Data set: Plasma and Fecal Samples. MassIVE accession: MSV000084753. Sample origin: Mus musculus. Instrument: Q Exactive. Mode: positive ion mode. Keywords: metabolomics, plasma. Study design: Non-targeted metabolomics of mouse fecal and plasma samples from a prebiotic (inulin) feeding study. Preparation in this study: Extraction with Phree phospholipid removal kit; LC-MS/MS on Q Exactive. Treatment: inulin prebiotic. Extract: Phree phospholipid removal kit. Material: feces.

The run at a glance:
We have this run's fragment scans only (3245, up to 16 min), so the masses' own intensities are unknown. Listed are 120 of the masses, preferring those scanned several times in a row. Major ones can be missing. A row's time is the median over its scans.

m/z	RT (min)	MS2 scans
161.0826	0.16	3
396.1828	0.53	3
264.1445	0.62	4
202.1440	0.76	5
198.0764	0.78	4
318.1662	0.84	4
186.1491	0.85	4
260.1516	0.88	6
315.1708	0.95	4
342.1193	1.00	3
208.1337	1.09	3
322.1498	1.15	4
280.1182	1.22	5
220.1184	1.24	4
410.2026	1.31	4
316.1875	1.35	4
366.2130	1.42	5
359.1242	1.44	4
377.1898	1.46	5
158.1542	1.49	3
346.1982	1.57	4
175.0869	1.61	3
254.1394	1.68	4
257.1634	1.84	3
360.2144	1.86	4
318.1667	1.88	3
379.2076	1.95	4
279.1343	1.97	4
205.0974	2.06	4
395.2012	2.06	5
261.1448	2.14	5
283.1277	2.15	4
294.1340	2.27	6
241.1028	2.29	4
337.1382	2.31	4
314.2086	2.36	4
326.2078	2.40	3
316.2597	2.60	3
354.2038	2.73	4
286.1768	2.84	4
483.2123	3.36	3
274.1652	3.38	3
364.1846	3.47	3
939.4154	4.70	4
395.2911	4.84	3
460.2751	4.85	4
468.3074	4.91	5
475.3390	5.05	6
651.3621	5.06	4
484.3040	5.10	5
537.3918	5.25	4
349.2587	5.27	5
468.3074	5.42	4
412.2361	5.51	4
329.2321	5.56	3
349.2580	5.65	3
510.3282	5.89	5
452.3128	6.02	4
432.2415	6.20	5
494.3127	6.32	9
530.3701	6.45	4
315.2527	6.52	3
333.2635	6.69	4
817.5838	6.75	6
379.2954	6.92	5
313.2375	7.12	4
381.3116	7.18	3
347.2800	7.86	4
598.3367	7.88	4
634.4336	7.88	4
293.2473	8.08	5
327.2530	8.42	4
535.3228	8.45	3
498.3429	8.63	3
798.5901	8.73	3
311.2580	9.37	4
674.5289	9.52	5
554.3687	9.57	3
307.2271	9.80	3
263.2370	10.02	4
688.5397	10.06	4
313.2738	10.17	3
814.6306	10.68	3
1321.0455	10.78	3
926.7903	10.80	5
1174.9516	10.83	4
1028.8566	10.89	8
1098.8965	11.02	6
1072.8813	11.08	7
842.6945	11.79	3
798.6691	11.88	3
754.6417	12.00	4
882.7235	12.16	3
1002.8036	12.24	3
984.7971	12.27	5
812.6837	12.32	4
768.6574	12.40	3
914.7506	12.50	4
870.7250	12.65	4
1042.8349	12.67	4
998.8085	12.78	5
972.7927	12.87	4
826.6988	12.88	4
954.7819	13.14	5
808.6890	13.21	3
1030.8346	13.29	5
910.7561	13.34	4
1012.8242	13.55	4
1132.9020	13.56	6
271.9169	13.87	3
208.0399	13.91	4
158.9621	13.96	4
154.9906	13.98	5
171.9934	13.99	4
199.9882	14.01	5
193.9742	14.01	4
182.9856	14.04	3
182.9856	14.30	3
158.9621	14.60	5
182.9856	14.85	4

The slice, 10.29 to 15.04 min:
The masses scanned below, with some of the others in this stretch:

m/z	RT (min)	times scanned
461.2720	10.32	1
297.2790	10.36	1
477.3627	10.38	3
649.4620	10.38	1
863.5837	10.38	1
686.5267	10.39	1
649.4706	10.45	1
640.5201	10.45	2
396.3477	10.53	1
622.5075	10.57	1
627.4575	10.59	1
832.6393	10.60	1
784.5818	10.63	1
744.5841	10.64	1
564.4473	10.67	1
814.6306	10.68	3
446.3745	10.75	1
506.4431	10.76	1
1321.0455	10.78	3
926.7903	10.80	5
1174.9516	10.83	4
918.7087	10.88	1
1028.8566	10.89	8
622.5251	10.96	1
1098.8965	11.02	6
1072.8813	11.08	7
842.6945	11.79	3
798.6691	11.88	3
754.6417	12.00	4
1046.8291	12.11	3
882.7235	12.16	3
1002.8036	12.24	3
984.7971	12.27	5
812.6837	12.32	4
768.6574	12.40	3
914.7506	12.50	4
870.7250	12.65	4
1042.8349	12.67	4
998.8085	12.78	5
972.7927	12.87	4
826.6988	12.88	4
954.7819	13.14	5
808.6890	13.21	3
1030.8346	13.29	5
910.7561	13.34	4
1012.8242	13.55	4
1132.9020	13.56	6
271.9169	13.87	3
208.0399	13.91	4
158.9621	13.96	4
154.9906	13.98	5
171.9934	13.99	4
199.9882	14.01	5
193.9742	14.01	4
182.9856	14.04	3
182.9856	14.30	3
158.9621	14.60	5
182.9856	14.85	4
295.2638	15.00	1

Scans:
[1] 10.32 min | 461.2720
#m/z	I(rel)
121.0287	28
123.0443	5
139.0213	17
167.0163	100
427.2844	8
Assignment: Ion formula probably C27H41O4S+. This ion alone may not settle the call. (p = 0.67).
Peak assignments:
- 121.0287 C7H5O2+
- 123.0443 C7H7O2+
- 139.0213 C7H7OS+
- 167.0163 C8H7O2S+
- 427.2844 C27H39O4+ (loss of H2S)

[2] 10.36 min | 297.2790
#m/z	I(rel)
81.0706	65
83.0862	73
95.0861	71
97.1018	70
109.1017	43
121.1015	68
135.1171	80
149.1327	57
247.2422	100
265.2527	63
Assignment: Likely formula C19H36O2 ([M+H]+, ion C19H37O2+). (p = 0.84). Likely class: Fatty Acyls.
Peak assignments:
- 81.0706 C6H9+
- 83.0862 C6H11+
- 95.0861 C7H11+
- 97.1018 C7H13+
- 109.1017 C8H13+
- 121.1015 C9H13+
- 135.1171 C10H15+
- 149.1327 C11H17+
- 247.2422 C18H31+
- 265.2527 C18H33O+ (loss of CH4O)

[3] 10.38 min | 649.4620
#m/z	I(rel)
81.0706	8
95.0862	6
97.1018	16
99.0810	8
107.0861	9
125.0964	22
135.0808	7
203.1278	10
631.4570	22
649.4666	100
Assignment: Ion formula probably C36H66NaO8+. This ion alone may not settle the call. (p = 0.70).
Peak assignments:
- 81.0706 C6H9+
- 95.0862 C7H11+
- 97.1018 C7H13+
- 99.0810 C6H11O+
- 107.0861 C8H11+
- 125.0964 C8H13O+
- 135.0808 C9H11O+
- 203.1278 C10H19O4+
- 631.4570 C36H64NaO7+ (loss of H2O)
- 649.4666 precursor

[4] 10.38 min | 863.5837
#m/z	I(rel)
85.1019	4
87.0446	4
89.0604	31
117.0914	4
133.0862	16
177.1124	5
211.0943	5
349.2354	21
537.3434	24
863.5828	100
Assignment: By mass alone: 133.0862 C6H13O3+, 117.0914 C6H13O2+, 89.0604 C4H9O2+, 87.0446 C4H7O2+, 85.1019 C6H13+. Often a marker: 133.0862 (polyethylene glycol unit), 89.0604 (polyethylene glycol unit); isomers are possible. No confident formula. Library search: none.

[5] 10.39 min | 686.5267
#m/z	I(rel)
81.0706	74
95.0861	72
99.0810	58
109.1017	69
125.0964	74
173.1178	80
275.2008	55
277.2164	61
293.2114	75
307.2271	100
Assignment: By mass alone: 173.1178 C9H17O3+, 125.0964 C8H13O+, 109.1017 C8H13+, 99.0810 C6H11O+, 95.0861 C7H11+, 81.0706 C6H9+. Candidate ion formulas, none certain: C42H73NO4P+ 0.17. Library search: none.

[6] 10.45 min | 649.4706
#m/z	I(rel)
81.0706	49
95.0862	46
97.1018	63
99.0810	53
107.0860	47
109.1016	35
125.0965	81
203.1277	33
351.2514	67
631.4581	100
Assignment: By mass alone: 125.0965 C8H13O+, 109.1016 C8H13+, 107.0860 C8H11+, 99.0810 C6H11O+, 97.1018 C7H13+, 95.0862 C7H11+, 81.0706 C6H9+. No confident formula. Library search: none.

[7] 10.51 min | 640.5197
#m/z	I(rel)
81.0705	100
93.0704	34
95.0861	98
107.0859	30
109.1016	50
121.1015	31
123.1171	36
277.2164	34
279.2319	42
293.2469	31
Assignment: By mass alone: 123.1171 C9H15+, 121.1015 C9H13+, 109.1016 C8H13+, 107.0859 C8H11+, 95.0861 C7H11+, 93.0704 C7H9+, 81.0705 C6H9+. No confident formula. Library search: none.

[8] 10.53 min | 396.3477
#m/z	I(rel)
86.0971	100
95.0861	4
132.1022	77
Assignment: C24H45NO3, seen as [M+H]+: FA 18:1 amide of leucine. Compound class: N-acyl amide.
Peak assignments:
- 86.0971 C5H12N+
- 95.0861 C7H11+
- 132.1022 C6H14NO2+

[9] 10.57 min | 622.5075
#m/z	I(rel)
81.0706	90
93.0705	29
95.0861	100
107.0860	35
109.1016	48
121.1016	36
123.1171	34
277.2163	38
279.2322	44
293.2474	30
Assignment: Ion formula probably C37H68NO6+. (p = 0.53).
Peak assignments:
- 81.0706 C6H9+
- 93.0705 C7H9+
- 95.0861 C7H11+
- 107.0860 C8H11+
- 109.1016 C8H13+
- 121.1016 C9H13+
- 123.1171 C9H15+
- 277.2163 C18H29O2+
- 279.2322 C18H31O2+
- 293.2474 C19H33O2+
Possible structures for C37H64O6 [M+NH4]+ (probability):
- CCCCCC1OC1CC=CCCCCCCCC(=O)OCOC(=O)CCCCCCCC=CCC1OC1CCCCC (0.10)
- CCCCCCCCCCC(O)C1CCC(C2CCC(C3CCC(CCCCCCCCCC4=CC(C)OC4=O)O3)O2)O1 (0.04)
- Chamuvarinin, CCCCCCC1CCCC(C2CCC(C3CCC(C(O)CCCCCCCCCCCCC4=CC(C)OC4=O)O3)O2)O1 (0.04)
- CCCCCCCCCCC(O)C1CCC(C2CCC(C(O)CCCCCCCCCC=CCC3=CC(C)OC3=O)O2)O1 (0.04)
- CCCCCCCCCCCCC(O)C1CCC(C2CCC(CC=CCCCCCCC(O)CC3=CC(C)OC3=O)O2)O1 (0.03)
- not listed (0.75)

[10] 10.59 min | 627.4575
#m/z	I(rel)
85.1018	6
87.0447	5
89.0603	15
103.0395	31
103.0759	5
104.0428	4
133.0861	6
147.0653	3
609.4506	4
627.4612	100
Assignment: Formula C34H62N2O8 ([M+H]+), rings plus double bonds: 5. No structure assigned.
Peak assignments:
- 85.1018 C6H13+
- 87.0447 C4H7O2+
- 103.0395 C4H7O3+
- 103.0759 C5H11O2+
- 147.0653 C6H11O4+
- 609.4506 C34H61N2O7+ (loss of H2O)
- 627.4612 precursor

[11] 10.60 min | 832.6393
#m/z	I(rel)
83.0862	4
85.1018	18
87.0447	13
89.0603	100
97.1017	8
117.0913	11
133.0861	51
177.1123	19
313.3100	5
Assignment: Likely formula C42H86O14 ([M+NH4]+, ion C42H90NO14+). (p = 0.96). Likely class: Organooxygen compounds.
Peak assignments:
- 83.0862 C6H11+
- 85.1018 C6H13+
- 87.0447 C4H7O2+
- 89.0603 C4H9O2+
- 97.1017 C7H13+
- 117.0913 C6H13O2+
- 133.0861 C6H13O3+
- 177.1123 C8H17O4+
- 313.3100 C20H41O2+

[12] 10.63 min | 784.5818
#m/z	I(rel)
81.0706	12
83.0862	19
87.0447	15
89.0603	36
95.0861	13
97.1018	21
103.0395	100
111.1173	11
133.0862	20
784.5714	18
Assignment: Likely CCCCCCCCC=CCCCCCCCCOCCOCCOCCOCCOCCOCCOCCOCCOCCOCCOCC(=O)O or a close isomer (C40H78O13, [M+NH4]+). (p = 0.73).
Peak assignments:
- 81.0706 C6H9+
- 83.0862 C6H11+
- 87.0447 C4H7O2+
- 89.0603 C4H9O2+
- 95.0861 C7H11+
- 97.1018 C7H13+
- 103.0395 C4H7O3+
- 111.1173 C8H15+
- 133.0862 C6H13O3+
- 784.5714 precursor

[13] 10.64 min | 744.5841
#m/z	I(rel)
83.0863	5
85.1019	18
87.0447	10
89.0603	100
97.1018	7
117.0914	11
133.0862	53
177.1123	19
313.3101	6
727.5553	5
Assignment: Likely formula C38H78O12 ([M+NH4]+, ion C38H82NO12+). (p = 0.95). Likely class: Organooxygen compounds.
Peak assignments:
- 83.0863 C6H11+
- 85.1019 C6H13+
- 87.0447 C4H7O2+
- 89.0603 C4H9O2+
- 97.1018 C7H13+
- 117.0914 C6H13O2+
- 133.0862 C6H13O3+
- 177.1123 C8H17O4+
- 313.3101 C20H41O2+
- 727.5553 C38H79O12+ (loss of NH3)
Possible structures for C38H78O12 [M+NH4]+ (probability):
- CCCCCCCCCCCCCCCCOCCOCCOCCOCCOCCOCCOCCOCCOCCOCCOCCO (0.44)
- not listed (0.56)

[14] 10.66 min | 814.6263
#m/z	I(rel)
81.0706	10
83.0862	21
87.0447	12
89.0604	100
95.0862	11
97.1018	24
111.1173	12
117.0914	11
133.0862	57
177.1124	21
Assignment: Likely formula C42H84O13 ([M+NH4]+, ion C42H88NO13+). (p = 0.97).
Peak assignments:
- 81.0706 C6H9+
- 83.0862 C6H11+
- 87.0447 C4H7O2+
- 89.0604 C4H9O2+
- 95.0862 C7H11+
- 97.1018 C7H13+
- 111.1173 C8H15+
- 117.0914 C6H13O2+
- 133.0862 C6H13O3+
- 177.1124 C8H17O4+
Possible structures for C42H84O13 [M+NH4]+ (probability):
- CCCCCCCCC=CCCCCCCCCOCCOCCOCCOCCOCCOCCOCCOCCOCCOCCOCCOCCO (in silico) (0.14)
- not listed (0.86)

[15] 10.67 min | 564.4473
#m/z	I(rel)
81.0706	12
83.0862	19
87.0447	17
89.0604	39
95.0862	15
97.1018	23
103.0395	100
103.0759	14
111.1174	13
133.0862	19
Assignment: Composition C30H62NO8+; not identified further. This ion alone may not settle the call. (p = 0.93).
Peak assignments:
- 81.0706 C6H9+
- 83.0862 C6H11+
- 87.0447 C4H7O2+
- 95.0862 C7H11+
- 97.1018 C7H13+
- 103.0395 C4H7O3+
- 103.0759 C5H11O2+
- 111.1174 C8H15+

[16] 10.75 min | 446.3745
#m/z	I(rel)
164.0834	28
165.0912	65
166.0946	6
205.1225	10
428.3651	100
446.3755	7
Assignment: Formula C27H47N3O2 ([M+H]+), rings plus double bonds: 6. No structure assigned.
Peak assignments:
- 164.0834 C10H12O2+•
- 165.0912 C10H13O2+
- 205.1225 C13H17O2+
- 428.3651 C27H46N3O+ (loss of H2O)
- 446.3755 precursor

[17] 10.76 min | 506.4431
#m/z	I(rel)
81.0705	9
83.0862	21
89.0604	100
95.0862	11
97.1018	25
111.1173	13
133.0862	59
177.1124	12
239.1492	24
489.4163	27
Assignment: Likely formula C28H56O6 ([M+NH4]+, ion C28H60NO6+). (p = 0.98). Likely class: Organooxygen compounds.
Peak assignments:
- 81.0705 C6H9+
- 83.0862 C6H11+
- 95.0862 C7H11+
- 97.1018 C7H13+
- 111.1173 C8H15+
- 239.1492 C10H23O6+
- 489.4163 C28H57O6+ (loss of NH3)
Possible structures for C28H56O6 [M+NH4]+ (probability):
- CCCCCCCCC=CCCCCCCCCOCCOCCOCCOCCOCCO (0.49)
- not listed (0.51)

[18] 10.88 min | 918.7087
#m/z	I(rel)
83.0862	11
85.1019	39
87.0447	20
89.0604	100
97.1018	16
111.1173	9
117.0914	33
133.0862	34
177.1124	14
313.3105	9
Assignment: By mass alone: 133.0862 C6H13O3+, 117.0914 C6H13O2+, 111.1173 C8H15+, 97.1018 C7H13+, 89.0604 C4H9O2+, 87.0447 C4H7O2+, 85.1019 C6H13+, 83.0862 C6H11+. Often a marker: 133.0862 (polyethylene glycol unit), 89.0604 (polyethylene glycol unit); isomers are possible. No confident formula. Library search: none.

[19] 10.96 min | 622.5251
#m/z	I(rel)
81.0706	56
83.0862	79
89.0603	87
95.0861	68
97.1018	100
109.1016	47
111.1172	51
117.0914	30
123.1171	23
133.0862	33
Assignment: Likely formula C34H68O8 ([M+NH4]+, ion C34H72NO8+). (p = 0.88).
Peak assignments:
- 81.0706 C6H9+
- 83.0862 C6H11+
- 95.0861 C7H11+
- 97.1018 C7H13+
- 109.1016 C8H13+
- 111.1172 C8H15+
- 117.0914 C6H13O2+
- 123.1171 C9H15+

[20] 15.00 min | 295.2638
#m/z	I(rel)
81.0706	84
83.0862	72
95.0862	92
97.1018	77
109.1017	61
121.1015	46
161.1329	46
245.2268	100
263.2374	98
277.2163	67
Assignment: Composition C19H35O2+; not identified further. (p = 1.00). Likely class: Fatty Acyls.
Peak assignments:
- 81.0706 C6H9+
- 83.0862 C6H11+
- 95.0862 C7H11+
- 97.1018 C7H13+
- 109.1017 C8H13+
- 121.1015 C9H13+
- 161.1329 C12H17+
- 245.2268 C18H29+
- 263.2374 C18H31O+ (loss of CH4O)

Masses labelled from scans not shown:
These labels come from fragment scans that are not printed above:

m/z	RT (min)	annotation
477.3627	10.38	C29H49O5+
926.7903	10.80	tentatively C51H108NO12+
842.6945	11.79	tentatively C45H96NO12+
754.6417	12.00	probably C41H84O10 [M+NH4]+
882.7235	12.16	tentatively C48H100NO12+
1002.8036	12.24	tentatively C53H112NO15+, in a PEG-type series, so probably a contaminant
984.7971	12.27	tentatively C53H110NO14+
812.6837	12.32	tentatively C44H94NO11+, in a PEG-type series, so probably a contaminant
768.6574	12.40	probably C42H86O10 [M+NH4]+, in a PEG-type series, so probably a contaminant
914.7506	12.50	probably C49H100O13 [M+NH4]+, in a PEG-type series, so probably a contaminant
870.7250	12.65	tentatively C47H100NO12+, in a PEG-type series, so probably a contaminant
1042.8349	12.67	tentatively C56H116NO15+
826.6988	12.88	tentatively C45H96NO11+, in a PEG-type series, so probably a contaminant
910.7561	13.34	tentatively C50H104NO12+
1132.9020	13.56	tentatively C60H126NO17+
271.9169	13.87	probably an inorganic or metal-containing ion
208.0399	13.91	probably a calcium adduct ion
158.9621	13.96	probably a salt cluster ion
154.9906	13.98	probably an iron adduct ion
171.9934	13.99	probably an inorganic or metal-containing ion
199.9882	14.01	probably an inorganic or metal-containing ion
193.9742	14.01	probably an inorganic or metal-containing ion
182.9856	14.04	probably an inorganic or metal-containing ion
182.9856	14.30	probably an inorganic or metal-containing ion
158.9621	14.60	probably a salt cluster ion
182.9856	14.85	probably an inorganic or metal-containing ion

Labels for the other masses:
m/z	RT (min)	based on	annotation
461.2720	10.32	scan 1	tentatively C27H41O4S+
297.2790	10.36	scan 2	probably C19H36O2 [M+H]+
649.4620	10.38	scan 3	tentatively C36H66NaO8+
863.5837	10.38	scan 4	unlabelled
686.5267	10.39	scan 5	unlabelled
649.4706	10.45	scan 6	unlabelled
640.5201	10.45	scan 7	unlabelled
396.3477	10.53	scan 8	putatively FA 18:1 amide of leucine, C24H45NO3 [M+H]+
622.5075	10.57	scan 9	tentatively C37H68NO6+
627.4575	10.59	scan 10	probably C34H62N2O8 [M+H]+
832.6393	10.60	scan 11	probably C42H86O14 [M+NH4]+
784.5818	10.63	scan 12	likely CCCCCCCCC=CCCCCCCCCOCCOCCOCCOCCOCCOCCOCCOCCOCCOCCOCC(=O)O or an isomer, C40H78O13 [M+NH4]+, usually a lab contaminant
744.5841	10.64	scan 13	probably C38H78O12 [M+NH4]+
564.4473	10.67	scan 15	probably C30H62NO8+
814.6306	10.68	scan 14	probably C42H84O13 [M+NH4]+
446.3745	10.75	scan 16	probably C27H47N3O2 [M+H]+
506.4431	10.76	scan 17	probably C28H56O6 [M+NH4]+
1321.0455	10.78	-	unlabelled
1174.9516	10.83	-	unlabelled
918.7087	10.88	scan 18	unlabelled
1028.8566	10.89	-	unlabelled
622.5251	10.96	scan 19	probably C34H68O8 [M+NH4]+
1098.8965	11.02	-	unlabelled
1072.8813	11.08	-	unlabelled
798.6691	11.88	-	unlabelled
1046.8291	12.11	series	probably an ethoxylated polymer, in a series with steps of C2H4O
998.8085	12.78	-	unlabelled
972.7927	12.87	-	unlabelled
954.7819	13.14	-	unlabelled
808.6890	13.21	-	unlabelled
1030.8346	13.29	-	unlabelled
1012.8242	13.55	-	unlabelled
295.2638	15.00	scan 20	C19H35O2+